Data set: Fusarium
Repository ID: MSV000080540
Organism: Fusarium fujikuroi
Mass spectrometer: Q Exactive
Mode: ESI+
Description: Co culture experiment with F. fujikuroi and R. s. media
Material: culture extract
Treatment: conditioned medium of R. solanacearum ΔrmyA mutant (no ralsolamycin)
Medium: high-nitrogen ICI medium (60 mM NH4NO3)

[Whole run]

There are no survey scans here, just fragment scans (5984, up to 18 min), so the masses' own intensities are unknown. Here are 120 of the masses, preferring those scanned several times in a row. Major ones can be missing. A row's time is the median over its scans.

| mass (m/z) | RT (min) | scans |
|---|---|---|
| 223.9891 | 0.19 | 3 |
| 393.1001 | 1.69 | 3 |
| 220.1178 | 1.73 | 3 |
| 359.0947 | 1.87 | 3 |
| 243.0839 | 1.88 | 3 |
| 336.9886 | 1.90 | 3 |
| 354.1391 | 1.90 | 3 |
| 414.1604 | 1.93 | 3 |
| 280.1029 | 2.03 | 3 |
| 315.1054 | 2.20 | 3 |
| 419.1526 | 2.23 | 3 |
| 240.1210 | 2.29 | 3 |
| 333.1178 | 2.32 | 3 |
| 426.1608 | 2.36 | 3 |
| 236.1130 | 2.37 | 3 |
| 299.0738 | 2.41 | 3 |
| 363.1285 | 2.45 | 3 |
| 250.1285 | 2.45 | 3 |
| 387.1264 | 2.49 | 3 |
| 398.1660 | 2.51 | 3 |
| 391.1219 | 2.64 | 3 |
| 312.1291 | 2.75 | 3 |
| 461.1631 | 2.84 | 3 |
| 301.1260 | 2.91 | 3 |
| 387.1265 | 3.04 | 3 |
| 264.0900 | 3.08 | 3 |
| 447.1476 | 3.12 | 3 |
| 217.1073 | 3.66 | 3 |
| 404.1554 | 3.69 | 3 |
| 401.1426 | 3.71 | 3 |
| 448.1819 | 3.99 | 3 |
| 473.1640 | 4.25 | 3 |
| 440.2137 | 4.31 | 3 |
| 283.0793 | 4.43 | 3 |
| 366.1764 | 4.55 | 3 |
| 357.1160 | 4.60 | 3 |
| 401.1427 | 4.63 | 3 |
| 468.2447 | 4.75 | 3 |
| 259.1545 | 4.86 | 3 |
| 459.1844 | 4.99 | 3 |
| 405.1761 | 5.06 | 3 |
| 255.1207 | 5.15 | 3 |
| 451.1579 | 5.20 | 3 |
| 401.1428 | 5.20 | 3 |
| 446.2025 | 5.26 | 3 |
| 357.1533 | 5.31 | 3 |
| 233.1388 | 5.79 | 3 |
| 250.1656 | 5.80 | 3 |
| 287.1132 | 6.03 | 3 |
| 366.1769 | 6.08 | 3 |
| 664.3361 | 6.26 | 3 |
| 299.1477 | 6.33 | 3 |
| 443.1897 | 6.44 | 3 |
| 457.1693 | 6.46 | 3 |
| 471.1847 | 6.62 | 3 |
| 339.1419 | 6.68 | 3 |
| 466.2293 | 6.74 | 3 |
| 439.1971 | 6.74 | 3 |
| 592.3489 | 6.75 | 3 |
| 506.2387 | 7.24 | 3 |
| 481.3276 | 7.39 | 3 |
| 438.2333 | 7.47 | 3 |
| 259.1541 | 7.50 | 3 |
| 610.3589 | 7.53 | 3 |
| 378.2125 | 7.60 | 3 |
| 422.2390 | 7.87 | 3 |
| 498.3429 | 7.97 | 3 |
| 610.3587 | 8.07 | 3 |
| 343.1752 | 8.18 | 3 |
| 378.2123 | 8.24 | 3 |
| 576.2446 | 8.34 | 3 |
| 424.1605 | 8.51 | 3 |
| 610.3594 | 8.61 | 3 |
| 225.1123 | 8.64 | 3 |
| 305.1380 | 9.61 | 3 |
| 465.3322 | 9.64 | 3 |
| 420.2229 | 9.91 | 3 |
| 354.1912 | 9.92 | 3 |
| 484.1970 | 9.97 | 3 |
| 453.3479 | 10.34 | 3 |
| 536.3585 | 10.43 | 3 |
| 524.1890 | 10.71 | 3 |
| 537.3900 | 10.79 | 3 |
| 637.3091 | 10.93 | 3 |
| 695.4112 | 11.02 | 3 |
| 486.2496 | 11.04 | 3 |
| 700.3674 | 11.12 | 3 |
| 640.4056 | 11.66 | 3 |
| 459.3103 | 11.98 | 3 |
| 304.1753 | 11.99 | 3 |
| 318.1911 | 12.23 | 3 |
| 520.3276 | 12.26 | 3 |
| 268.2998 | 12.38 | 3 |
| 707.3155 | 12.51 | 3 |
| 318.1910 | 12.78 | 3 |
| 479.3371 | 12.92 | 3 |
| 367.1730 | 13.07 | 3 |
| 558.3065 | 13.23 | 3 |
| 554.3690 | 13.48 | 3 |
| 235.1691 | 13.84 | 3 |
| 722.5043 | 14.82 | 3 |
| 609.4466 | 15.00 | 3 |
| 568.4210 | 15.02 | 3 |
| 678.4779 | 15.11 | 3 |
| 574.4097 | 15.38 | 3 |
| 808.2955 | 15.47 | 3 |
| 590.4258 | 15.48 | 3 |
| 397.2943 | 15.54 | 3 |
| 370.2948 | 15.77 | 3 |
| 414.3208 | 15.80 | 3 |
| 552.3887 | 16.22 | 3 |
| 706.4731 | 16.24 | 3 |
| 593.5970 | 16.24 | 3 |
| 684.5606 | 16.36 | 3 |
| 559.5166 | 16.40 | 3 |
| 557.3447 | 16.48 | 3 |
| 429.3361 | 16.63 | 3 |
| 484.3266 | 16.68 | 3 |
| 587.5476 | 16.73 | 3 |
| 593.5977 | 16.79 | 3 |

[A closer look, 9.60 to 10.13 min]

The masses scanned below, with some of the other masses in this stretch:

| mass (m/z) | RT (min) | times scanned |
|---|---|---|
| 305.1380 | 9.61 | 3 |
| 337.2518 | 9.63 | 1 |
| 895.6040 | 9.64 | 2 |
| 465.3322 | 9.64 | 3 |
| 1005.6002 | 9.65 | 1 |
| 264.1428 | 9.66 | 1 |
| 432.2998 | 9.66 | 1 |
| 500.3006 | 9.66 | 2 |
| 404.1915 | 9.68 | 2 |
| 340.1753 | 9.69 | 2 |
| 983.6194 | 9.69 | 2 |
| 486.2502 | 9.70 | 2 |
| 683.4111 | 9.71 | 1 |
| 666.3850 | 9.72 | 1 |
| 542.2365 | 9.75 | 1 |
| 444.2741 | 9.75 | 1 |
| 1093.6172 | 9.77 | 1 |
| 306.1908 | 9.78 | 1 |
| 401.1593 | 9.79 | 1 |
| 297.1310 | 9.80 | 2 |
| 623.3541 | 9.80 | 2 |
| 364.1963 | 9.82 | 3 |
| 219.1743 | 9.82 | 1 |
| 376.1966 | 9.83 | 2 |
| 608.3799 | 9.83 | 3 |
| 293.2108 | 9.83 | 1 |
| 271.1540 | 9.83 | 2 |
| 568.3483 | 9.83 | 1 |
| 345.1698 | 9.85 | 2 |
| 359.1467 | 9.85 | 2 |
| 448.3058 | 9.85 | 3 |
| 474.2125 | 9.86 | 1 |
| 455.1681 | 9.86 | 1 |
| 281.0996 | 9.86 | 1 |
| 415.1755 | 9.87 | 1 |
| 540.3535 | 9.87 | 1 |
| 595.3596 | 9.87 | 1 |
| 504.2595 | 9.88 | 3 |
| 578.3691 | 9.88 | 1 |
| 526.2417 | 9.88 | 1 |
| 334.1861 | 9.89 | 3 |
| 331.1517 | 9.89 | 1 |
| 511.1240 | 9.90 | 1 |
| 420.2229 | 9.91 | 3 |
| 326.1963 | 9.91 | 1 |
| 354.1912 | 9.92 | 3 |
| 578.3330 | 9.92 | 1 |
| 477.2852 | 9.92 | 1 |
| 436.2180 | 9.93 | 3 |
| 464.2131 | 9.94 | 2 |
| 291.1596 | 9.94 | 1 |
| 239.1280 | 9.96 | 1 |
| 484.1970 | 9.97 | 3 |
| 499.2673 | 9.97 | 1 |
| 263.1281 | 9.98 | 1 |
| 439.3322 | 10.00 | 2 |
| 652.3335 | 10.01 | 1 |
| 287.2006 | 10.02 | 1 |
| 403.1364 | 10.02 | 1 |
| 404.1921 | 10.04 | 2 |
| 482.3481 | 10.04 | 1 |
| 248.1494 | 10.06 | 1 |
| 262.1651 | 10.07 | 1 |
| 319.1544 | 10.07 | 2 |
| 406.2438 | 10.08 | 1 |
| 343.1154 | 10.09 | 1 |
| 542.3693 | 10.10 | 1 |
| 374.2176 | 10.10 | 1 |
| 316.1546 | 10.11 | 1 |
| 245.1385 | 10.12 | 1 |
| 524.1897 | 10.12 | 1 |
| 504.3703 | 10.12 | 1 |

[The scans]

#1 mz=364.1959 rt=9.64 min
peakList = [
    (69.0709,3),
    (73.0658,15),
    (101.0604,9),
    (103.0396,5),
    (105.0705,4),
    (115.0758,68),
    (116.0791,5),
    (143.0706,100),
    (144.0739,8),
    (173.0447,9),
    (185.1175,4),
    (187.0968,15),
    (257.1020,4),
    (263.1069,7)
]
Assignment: Likely formula C16H26O8 ([M+NH4]+, ion C16H30NO8+). Estimated probability 0.96.
Annotated peaks:
73.0658 C4H9O+
101.0604 C5H9O2+
103.0396 C4H7O3+
105.0705 C8H9+
115.0758 C6H11O2+
173.0447 C7H9O5+
187.0968 C9H15O4+

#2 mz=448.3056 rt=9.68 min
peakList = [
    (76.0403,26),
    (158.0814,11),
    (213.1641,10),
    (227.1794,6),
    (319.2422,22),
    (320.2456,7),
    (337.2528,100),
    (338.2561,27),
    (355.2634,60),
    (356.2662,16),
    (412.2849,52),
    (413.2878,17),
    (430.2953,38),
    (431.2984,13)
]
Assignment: The ion is C26H42NO5+. Estimated probability 1.00. Likely class: Steroids and steroid derivatives.
Annotated peaks:
76.0403 C2H6NO2+
158.0814 C7H12NO3+
213.1641 C16H21+
227.1794 C17H23+
319.2422 C24H31+
337.2528 C24H33O+
355.2634 C24H35O2+ (loss of C2H7NO3)
412.2849 C26H38NO3+ (loss of 2 H2O)
430.2953 C26H40NO4+ (loss of H2O)

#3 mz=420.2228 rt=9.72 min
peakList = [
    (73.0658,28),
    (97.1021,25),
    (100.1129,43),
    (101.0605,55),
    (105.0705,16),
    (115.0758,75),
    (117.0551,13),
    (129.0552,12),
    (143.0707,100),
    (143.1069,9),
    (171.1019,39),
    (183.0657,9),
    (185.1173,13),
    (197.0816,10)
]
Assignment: Tentative composition C19H34NO9+. Estimated probability 0.56.
Annotated peaks:
73.0658 C4H9O+
97.1021 C7H13+
100.1129 C6H14N+
101.0605 C5H9O2+
105.0705 C8H9+
115.0758 C6H11O2+
117.0551 C5H9O3+
129.0552 C6H9O3+
143.1069 C8H15O2+
171.1019 C9H15O3+
183.0657 C9H11O4+
185.1173 C10H17O3+
197.0816 C10H13O4+

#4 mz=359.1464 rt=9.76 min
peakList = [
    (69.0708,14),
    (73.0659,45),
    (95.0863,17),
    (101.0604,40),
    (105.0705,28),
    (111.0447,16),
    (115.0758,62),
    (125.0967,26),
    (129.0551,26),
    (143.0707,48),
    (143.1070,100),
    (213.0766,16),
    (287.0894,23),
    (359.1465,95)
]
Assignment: Likely formula C18H24O6 ([M+Na]+, ion C18H24NaO6+). This ion alone may not settle the call. Estimated probability 0.81.
Annotated peaks:
69.0708 C5H9+
73.0659 C4H9O+
95.0863 C7H11+
101.0604 C5H9O2+
105.0705 C8H9+
111.0447 C6H7O2+
115.0758 C6H11O2+
125.0967 C8H13O+
129.0551 C6H9O3+
143.1070 C8H15O2+
213.0766 C10H13O5+
287.0894 C14H16NaO5+ (loss of C4H8O)
359.1465 C18H24NaO6+ (precursor)

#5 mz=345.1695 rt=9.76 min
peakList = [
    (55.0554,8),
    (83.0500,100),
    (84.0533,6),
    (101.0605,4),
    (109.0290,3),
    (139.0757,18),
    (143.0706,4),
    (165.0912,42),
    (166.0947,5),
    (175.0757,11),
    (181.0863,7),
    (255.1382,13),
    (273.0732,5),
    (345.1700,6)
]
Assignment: The ion is C20H25O5+. Estimated probability 1.00.
Annotated peaks:
55.0554 C4H7+
83.0500 C5H7O+
101.0605 C5H9O2+
139.0757 C8H11O2+
165.0912 C10H13O2+
175.0757 C11H11O2+
181.0863 C10H13O3+
255.1382 C17H19O2+ (loss of C3H6O3)
345.1700 C20H25O5+ (precursor)

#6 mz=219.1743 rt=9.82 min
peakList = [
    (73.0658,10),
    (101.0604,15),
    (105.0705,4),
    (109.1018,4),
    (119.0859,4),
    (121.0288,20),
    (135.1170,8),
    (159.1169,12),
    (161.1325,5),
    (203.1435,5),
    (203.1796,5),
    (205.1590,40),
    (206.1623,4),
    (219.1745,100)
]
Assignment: The ion is C15H23O+. Estimated probability 1.00.
Candidates for C15H24O2 [M+H-H2O]+, with the chance of each:
0.12 2,6-di-tert-butyl-4-methoxyphenol, COc1cc(C(C)(C)C)c(O)c(C(C)(C)C)c1
0.10 3,5-Di-tert-butyl-4-hydroxybenzyl alcohol, CC(C)(C)c1cc(CO)cc(C(C)(C)C)c1O
0.78 other
Annotated peaks:
73.0658 C4H9O+
105.0705 C8H9+
109.1018 C8H13+
119.0859 C9H11+
135.1170 C10H15+ (loss of C5H8O)
159.1169 C12H15+ (loss of C3H8O)
161.1325 C12H17+ (loss of C3H6O)
203.1435 C14H19O+ (loss of CH4)
205.1590 C14H21O+ (loss of CH2)
219.1745 C15H23O+ (precursor)

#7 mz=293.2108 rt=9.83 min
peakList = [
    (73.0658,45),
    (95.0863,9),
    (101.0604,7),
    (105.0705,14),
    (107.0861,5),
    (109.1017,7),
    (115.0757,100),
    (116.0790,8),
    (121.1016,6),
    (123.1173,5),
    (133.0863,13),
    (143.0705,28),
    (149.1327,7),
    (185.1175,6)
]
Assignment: Tentative composition C18H29O3+. Estimated probability 0.79.
Annotated peaks:
73.0658 C4H9O+
95.0863 C7H11+
101.0604 C5H9O2+
105.0705 C8H9+
107.0861 C8H11+
109.1017 C8H13+
115.0757 C6H11O2+
121.1016 C9H13+
123.1173 C9H15+
149.1327 C11H17+
185.1175 C10H17O3+

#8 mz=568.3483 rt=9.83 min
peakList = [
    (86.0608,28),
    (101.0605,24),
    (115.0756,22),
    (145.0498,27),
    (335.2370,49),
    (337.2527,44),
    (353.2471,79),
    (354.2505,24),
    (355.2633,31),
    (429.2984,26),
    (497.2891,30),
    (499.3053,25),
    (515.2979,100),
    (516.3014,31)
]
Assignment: Tentative composition C30H50NO9+.

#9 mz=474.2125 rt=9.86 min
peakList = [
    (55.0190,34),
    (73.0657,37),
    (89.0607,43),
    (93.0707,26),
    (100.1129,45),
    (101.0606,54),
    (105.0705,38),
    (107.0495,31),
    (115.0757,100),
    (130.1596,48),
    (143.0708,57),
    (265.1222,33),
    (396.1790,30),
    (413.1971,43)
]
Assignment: Tentative composition C25H32NO8+. Estimated probability 0.84.
Annotated peaks:
55.0190 C3H3O+
73.0657 C4H9O+
89.0607 C4H9O2+
93.0707 C7H9+
100.1129 C6H14N+
101.0606 C5H9O2+
105.0705 C8H9+
107.0495 C7H7O+
115.0757 C6H11O2+
130.1596 C8H20N+
265.1222 C18H17O2+
396.1790 C20H28O8+•
413.1971 C24H29O6+ (loss of CH3NO2)

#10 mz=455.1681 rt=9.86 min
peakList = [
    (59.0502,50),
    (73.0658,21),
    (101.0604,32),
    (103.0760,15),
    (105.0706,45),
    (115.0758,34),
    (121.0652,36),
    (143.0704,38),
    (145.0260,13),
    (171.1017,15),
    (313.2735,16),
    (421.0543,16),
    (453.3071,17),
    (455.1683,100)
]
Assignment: Tentative composition C23H28NaO8+. Estimated probability 0.51.
Annotated peaks:
59.0502 C3H7O+
73.0658 C4H9O+
101.0604 C5H9O2+
103.0760 C5H11O2+
105.0706 C8H9+
115.0758 C6H11O2+
121.0652 C8H9O+
145.0260 C7H6NaO2+
171.1017 C9H15O3+
455.1683 C23H28NaO8+ (precursor)

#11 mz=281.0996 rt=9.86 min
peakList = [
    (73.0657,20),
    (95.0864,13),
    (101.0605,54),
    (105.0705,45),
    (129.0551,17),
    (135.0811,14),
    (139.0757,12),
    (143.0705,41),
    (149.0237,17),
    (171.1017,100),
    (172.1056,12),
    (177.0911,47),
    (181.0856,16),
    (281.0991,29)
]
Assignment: Likely formula C12H18O6 ([M+Na]+, ion C12H18NaO6+). Estimated probability 0.87.
Annotated peaks:
73.0657 C4H9O+
95.0864 C7H11+
101.0605 C5H9O2+
105.0705 C8H9+
129.0551 C6H9O3+
135.0811 C9H11O+
139.0757 C8H11O2+
149.0237 C8H5O3+
171.1017 C9H15O3+
177.0911 C11H13O2+
181.0856 C10H13O3+

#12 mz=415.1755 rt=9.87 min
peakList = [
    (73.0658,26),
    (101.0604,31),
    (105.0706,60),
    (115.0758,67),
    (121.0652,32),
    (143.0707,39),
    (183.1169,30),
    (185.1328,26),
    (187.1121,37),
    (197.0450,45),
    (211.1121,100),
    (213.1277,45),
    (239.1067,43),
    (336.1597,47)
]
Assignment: Likely formula C23H26O7 ([M+H]+, ion C23H27O7+). Estimated probability 0.82.
Annotated peaks:
73.0658 C4H9O+
101.0604 C5H9O2+
105.0706 C8H9+
115.0758 C6H11O2+
121.0652 C8H9O+
183.1169 C14H15+
185.1328 C14H17+
187.1121 C13H15O+
197.0450 C9H9O5+
211.1121 C15H15O+
213.1277 C15H17O+
239.1067 C16H15O2+
336.1597 C18H24O6+•

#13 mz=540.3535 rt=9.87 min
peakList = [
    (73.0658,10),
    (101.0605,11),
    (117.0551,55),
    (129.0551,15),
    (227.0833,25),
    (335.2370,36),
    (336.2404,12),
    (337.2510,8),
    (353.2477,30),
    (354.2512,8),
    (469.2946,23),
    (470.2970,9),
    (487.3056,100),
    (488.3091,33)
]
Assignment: Likely formula C29H46O8 ([M+NH4]+, ion C29H50NO8+). Estimated probability 0.87. Likely class: Steroids and steroid derivatives.
Annotated peaks:
73.0658 C4H9O+
101.0605 C5H9O2+
117.0551 C5H9O3+
129.0551 C6H9O3+
469.2946 C29H41O5+
487.3056 C29H43O6+ (loss of 2 H2O + NH3)

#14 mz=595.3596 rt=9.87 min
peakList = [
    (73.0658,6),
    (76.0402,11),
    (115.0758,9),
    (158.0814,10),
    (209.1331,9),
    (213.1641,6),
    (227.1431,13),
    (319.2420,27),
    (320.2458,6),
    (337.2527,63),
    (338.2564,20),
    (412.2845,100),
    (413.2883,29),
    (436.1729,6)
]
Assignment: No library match. No formula scored well. Small ions: 76.0402 C2H6NO2+, 73.0658 C4H9O+.

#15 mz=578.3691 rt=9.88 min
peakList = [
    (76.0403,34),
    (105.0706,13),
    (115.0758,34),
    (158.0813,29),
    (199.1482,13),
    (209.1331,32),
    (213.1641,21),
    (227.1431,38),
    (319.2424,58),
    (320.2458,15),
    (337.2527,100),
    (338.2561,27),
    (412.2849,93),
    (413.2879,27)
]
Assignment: Likely formula C32H51NO8 ([M+H]+, ion C32H52NO8+). Estimated probability 0.82.
Annotated peaks:
76.0403 C2H6NO2+
105.0706 C8H9+
115.0758 C6H11O2+
158.0813 C7H12NO3+
199.1482 C15H19+
209.1331 C16H17+
213.1641 C16H21+
227.1431 C16H19O+
337.2527 C24H33O+
412.2849 C26H38NO3+

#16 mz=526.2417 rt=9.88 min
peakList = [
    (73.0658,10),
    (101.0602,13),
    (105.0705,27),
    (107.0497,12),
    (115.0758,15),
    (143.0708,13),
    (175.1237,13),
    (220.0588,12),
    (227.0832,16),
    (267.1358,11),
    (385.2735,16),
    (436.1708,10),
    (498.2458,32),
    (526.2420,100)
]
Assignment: Likely formula C27H37NO8 ([M+Na]+, ion C27H37NNaO8+). This ion alone may not settle the call. Estimated probability 0.86.
Annotated peaks:
73.0658 C4H9O+
101.0602 C5H9O2+
105.0705 C8H9+
107.0497 C7H7O+
115.0758 C6H11O2+
220.0588 C9H11NNaO4+
267.1358 C16H20NaO2+
385.2735 C25H37O3+
498.2458 C26H37NNaO7+ (loss of CO)
526.2420 C27H37NNaO8+ (precursor)

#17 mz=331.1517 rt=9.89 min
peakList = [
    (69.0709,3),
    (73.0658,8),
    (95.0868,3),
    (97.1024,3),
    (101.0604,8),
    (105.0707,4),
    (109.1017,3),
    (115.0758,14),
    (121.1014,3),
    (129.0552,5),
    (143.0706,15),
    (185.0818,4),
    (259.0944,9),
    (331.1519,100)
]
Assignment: Tentative composition C17H24NaO5+. Estimated probability 0.72.
Annotated peaks:
69.0709 C5H9+
73.0658 C4H9O+
95.0868 C7H11+
97.1024 C7H13+
101.0604 C5H9O2+
105.0707 C8H9+
109.1017 C8H13+
115.0758 C6H11O2+
121.1014 C9H13+
129.0552 C6H9O3+
185.0818 C9H13O4+
259.0944 C13H16NaO4+ (loss of C4H8O)
331.1519 C17H24NaO5+ (precursor)

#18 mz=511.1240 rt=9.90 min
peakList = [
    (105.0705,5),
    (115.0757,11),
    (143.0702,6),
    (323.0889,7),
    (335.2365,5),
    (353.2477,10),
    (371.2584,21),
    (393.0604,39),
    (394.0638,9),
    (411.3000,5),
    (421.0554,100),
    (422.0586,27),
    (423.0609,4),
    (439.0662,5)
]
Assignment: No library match. Ranked ion formulas (unconfirmed): C25H18F3N4O5+, score 0.22.

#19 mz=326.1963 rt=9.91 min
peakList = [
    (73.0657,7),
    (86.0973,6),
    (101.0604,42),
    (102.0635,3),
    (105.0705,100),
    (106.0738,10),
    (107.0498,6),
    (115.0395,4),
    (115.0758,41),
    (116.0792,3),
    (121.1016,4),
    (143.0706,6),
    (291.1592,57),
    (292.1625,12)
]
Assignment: Likely formula C17H24O5 ([M+NH4]+, ion C17H28NO5+). Estimated probability 0.73.
Annotated peaks:
73.0657 C4H9O+
101.0604 C5H9O2+
105.0705 C8H9+
107.0498 C7H7O+
115.0758 C6H11O2+
291.1592 C17H23O4+ (loss of H2O + NH3)

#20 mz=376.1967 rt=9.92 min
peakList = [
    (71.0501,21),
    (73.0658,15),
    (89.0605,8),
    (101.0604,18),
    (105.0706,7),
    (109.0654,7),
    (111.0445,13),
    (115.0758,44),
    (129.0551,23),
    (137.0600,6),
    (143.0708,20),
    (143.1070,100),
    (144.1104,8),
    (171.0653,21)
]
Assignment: Tentative composition C17H30NO8+. Estimated probability 0.84.
Annotated peaks:
71.0501 C4H7O+
73.0658 C4H9O+
89.0605 C4H9O2+
101.0604 C5H9O2+
105.0706 C8H9+
109.0654 C7H9O+
111.0445 C6H7O2+
115.0758 C6H11O2+
129.0551 C6H9O3+
137.0600 C8H9O2+
143.1070 C8H15O2+
171.0653 C8H11O4+

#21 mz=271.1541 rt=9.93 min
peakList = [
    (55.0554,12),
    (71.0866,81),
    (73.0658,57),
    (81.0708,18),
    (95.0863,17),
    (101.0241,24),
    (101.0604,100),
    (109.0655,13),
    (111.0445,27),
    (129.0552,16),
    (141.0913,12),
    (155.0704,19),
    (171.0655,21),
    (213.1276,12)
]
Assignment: Tentative composition C14H23O5+. Estimated probability 0.88.
Annotated peaks:
55.0554 C4H7+
71.0866 C5H11+
73.0658 C4H9O+
81.0708 C6H9+
95.0863 C7H11+
101.0241 C4H5O3+
101.0604 C5H9O2+
109.0655 C7H9O+
111.0445 C6H7O2+
129.0552 C6H9O3+
141.0913 C8H13O2+
155.0704 C8H11O3+
171.0655 C8H11O4+

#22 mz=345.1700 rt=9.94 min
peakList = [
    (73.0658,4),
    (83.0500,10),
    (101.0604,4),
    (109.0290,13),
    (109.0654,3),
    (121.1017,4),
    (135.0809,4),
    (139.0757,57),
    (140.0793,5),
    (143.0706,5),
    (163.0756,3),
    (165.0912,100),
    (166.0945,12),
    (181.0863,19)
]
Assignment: Likely formula C20H24O5 ([M+H]+, ion C20H25O5+). Estimated probability 0.86.
Annotated peaks:
83.0500 C5H7O+
101.0604 C5H9O2+
109.0290 C6H5O2+
135.0809 C9H11O+
139.0757 C8H11O2+
165.0912 C10H13O2+
181.0863 C10H13O3+

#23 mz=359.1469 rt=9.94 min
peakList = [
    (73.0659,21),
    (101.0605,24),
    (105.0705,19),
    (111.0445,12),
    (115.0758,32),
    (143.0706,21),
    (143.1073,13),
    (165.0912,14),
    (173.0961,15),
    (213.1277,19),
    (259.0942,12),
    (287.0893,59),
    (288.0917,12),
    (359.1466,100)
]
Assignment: Tentative composition C18H24NaO6+. This ion alone may not settle the call. Estimated probability 0.82.
Annotated peaks:
73.0659 C4H9O+
101.0605 C5H9O2+
105.0705 C8H9+
111.0445 C6H7O2+
115.0758 C6H11O2+
143.1073 C8H15O2+
165.0912 C10H13O2+
173.0961 C12H13O+
213.1277 C15H17O+
259.0942 C13H16NaO4+
287.0893 C14H16NaO5+ (loss of C4H8O)
359.1466 C18H24NaO6+ (precursor)

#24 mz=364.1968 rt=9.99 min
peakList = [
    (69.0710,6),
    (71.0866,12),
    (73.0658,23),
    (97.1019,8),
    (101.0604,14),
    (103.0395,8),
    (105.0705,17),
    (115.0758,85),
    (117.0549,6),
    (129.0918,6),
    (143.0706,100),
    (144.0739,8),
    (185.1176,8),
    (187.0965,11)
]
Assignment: Likely formula C16H26O8 ([M+NH4]+, ion C16H30NO8+). Estimated probability 0.78.
Annotated peaks:
69.0710 C5H9+
71.0866 C5H11+
73.0658 C4H9O+
97.1019 C7H13+
101.0604 C5H9O2+
103.0395 C4H7O3+
105.0705 C8H9+
115.0758 C6H11O2+
117.0549 C5H9O3+
129.0918 C7H13O2+
185.1176 C10H17O3+
187.0965 C9H15O4+

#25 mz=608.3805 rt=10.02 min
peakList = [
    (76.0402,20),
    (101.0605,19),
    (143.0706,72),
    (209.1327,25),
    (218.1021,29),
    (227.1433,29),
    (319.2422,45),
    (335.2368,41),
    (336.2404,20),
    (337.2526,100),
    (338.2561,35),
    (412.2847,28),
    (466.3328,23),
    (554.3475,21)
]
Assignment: Likely formula C33H53NO9 ([M+H]+, ion C33H54NO9+). This scan alone may not settle the call. Estimated probability 0.75.
Annotated peaks:
76.0402 C2H6NO2+
101.0605 C5H9O2+
209.1327 C16H17+
218.1021 C9H16NO5+
227.1433 C16H19O+
319.2422 C24H31+
337.2526 C24H33O+
412.2847 C26H38NO3+
466.3328 C30H44NO3+

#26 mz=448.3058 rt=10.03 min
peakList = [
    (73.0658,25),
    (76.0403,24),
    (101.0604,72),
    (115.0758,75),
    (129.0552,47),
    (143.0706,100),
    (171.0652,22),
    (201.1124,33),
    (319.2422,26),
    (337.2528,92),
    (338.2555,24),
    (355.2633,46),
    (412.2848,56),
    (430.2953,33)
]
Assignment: The ion is C26H42NO5+. Estimated probability 1.00. Likely class: Steroids and steroid derivatives.
Annotated peaks:
73.0658 C4H9O+
76.0403 C2H6NO2+
101.0604 C5H9O2+
115.0758 C6H11O2+
129.0552 C6H9O3+
171.0652 C8H11O4+
201.1124 C10H17O4+
319.2422 C24H31+
337.2528 C24H33O+
355.2633 C24H35O2+ (loss of C2H7NO3)
412.2848 C26H38NO3+ (loss of 2 H2O)
430.2953 C26H40NO4+ (loss of H2O)

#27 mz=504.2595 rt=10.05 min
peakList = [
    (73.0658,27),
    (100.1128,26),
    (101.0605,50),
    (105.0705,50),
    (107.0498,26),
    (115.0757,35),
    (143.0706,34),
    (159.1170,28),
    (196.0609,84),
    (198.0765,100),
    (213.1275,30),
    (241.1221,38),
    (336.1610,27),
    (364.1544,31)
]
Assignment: Likely formula C27H37NO8 ([M+H]+, ion C27H38NO8+). Estimated probability 0.88.
Annotated peaks:
73.0658 C4H9O+
100.1128 C6H14N+
101.0605 C5H9O2+
105.0705 C8H9+
107.0498 C7H7O+
115.0757 C6H11O2+
159.1170 C12H15+
196.0609 C9H10NO4+
198.0765 C9H12NO4+
213.1275 C15H17O+
241.1221 C16H17O2+
364.1544 C19H24O7+•

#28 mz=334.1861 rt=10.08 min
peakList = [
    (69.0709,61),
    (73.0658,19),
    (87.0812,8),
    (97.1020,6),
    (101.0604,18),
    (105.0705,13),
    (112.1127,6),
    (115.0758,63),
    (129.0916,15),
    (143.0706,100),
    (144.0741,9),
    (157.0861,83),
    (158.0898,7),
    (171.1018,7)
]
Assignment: Likely formula C15H24O7 ([M+NH4]+, ion C15H28NO7+). Estimated probability 0.87.
Annotated peaks:
69.0709 C5H9+
73.0658 C4H9O+
87.0812 C5H11O+
97.1020 C7H13+
101.0604 C5H9O2+
105.0705 C8H9+
115.0758 C6H11O2+
129.0916 C7H13O2+
157.0861 C8H13O3+
171.1018 C9H15O3+

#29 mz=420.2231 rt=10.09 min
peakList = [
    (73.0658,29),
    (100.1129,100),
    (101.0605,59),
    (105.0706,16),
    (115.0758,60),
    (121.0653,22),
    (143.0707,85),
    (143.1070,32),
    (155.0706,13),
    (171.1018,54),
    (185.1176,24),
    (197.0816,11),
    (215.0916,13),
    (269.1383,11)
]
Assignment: Tentative composition C19H34NO9+. Estimated probability 0.56.
Annotated peaks:
73.0658 C4H9O+
100.1129 C6H14N+
101.0605 C5H9O2+
105.0706 C8H9+
115.0758 C6H11O2+
121.0653 C8H9O+
143.1070 C8H15O2+
155.0706 C8H11O3+
171.1018 C9H15O3+
185.1176 C10H17O3+
197.0816 C10H13O4+
215.0916 C10H15O5+
269.1383 C14H21O5+

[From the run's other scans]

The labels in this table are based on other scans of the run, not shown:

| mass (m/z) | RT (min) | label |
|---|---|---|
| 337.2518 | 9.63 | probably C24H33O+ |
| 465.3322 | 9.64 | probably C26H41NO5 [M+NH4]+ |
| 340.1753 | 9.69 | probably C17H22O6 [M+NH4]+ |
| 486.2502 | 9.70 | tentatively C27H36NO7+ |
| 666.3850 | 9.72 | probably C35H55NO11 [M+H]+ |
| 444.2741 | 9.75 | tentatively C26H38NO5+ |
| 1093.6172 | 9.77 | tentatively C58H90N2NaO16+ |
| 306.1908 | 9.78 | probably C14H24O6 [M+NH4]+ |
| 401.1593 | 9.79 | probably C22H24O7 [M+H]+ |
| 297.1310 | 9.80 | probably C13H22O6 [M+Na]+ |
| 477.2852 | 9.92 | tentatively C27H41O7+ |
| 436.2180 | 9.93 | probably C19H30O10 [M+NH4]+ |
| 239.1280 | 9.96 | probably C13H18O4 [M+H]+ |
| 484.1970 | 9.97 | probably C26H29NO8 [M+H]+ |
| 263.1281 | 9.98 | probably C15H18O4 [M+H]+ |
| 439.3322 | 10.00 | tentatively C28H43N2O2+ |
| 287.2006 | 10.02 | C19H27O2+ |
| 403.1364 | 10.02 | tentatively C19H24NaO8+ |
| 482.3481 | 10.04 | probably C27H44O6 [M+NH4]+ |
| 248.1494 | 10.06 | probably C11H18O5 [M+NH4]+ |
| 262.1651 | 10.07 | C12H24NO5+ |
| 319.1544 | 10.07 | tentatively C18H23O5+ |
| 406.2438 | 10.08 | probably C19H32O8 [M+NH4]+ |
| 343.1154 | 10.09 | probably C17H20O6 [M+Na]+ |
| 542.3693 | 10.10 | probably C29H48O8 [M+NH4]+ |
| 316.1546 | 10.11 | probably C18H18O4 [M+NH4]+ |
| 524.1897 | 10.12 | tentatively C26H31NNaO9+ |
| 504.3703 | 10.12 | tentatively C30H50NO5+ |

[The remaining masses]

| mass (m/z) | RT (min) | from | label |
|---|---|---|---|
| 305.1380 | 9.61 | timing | probably [M+H-H2O]+ of the molecule that gives 340.1753 (C17H22O6) |
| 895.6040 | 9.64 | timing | probably [2M+H]+ of the molecule that gives 465.3322 (C26H41NO5) |
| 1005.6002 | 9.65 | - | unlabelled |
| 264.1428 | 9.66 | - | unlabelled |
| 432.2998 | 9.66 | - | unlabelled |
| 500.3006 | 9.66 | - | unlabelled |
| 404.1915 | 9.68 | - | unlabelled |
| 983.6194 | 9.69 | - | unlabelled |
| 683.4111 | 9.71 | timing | probably [M+NH4]+ of the molecule that gives 666.3850 (C35H55NO11) |
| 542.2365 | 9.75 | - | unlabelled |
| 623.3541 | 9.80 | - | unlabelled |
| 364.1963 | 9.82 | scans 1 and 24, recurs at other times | probably C16H26O8 [M+NH4]+ (perhaps background, or a peak's tail) |
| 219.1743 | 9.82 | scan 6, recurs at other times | C15H23O+ (perhaps background, or a peak's tail) |
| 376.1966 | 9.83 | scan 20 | tentatively C17H30NO8+ |
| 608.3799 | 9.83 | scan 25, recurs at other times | probably C33H53NO9 [M+H]+ (perhaps background, or a peak's tail) |
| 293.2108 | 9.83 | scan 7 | tentatively C18H29O3+ |
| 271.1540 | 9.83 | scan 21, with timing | probably [M+H-H2O]+ of the molecule that gives 306.1908 (C14H24O6) |
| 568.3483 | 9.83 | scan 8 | tentatively C30H50NO9+ |
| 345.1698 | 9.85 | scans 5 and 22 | probably C20H24O5 [M+H]+ |
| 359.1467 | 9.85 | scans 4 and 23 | probably C18H24O6 [M+Na]+ |
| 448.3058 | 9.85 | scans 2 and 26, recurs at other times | C26H42NO5+ (perhaps background, or a peak's tail) |
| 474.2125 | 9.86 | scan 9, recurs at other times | tentatively C25H32NO8+ (perhaps background, or a peak's tail) |
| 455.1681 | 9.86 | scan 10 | tentatively C23H28NaO8+ |
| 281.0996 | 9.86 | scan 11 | probably C12H18O6 [M+Na]+ |
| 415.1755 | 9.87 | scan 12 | probably C23H26O7 [M+H]+ |
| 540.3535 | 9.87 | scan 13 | probably C29H46O8 [M+NH4]+ |
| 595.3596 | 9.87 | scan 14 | unlabelled |
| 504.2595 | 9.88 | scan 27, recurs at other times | probably C27H37NO8 [M+H]+ (perhaps background, or a peak's tail) |
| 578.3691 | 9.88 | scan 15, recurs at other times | probably C32H51NO8 [M+H]+ (perhaps background, or a peak's tail) |
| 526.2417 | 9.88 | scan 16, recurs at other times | probably C27H37NO8 [M+Na]+ (perhaps background, or a peak's tail) |
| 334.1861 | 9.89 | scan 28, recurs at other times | probably C15H24O7 [M+NH4]+ (perhaps background, or a peak's tail) |
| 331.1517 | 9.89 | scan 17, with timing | probably [M+Na]+ of the molecule that gives 326.1963 (C17H24O5) |
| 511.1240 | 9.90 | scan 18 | unlabelled |
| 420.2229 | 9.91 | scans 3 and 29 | tentatively C19H34NO9+ |
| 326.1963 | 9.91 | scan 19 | probably C17H24O5 [M+NH4]+ |
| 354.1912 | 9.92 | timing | probably [M+NH4]+ of the molecule that gives 359.1467 (C18H24O6) |
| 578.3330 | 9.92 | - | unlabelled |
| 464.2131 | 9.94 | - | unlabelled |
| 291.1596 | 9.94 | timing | probably [M+H-H2O]+ of the molecule that gives 326.1963 (C17H24O5) |
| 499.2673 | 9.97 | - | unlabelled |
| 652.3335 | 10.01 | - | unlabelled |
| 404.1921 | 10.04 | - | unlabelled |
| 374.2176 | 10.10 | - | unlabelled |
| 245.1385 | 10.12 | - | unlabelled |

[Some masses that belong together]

- At 9.64 min, 2 masses probably come from one molecule, C26H41NO5: 465.3322 [M+NH4]+ and 895.6040 [2M+H]+.
- At 9.69 min, 2 masses probably come from one molecule, C17H22O6: 340.1753 [M+NH4]+ and 305.1380 [M+H-H2O]+.
- At 9.72 min, 2 masses probably come from one molecule, C35H55NO11: 666.3850 [M+H]+ and 683.4111 [M+NH4]+.
- At 9.78 min, 2 masses probably come from one molecule, C14H24O6: 306.1908 [M+NH4]+ and 271.1540 [M+H-H2O]+.
- At 9.85 min, 2 masses probably come from one molecule, C18H24O6: 359.1467 [M+Na]+ and 354.1912 [M+NH4]+.
- At 9.91 min, 3 masses probably come from one molecule, C17H24O5: 326.1963 [M+NH4]+, 331.1517 [M+Na]+ and 291.1596 [M+H-H2O]+.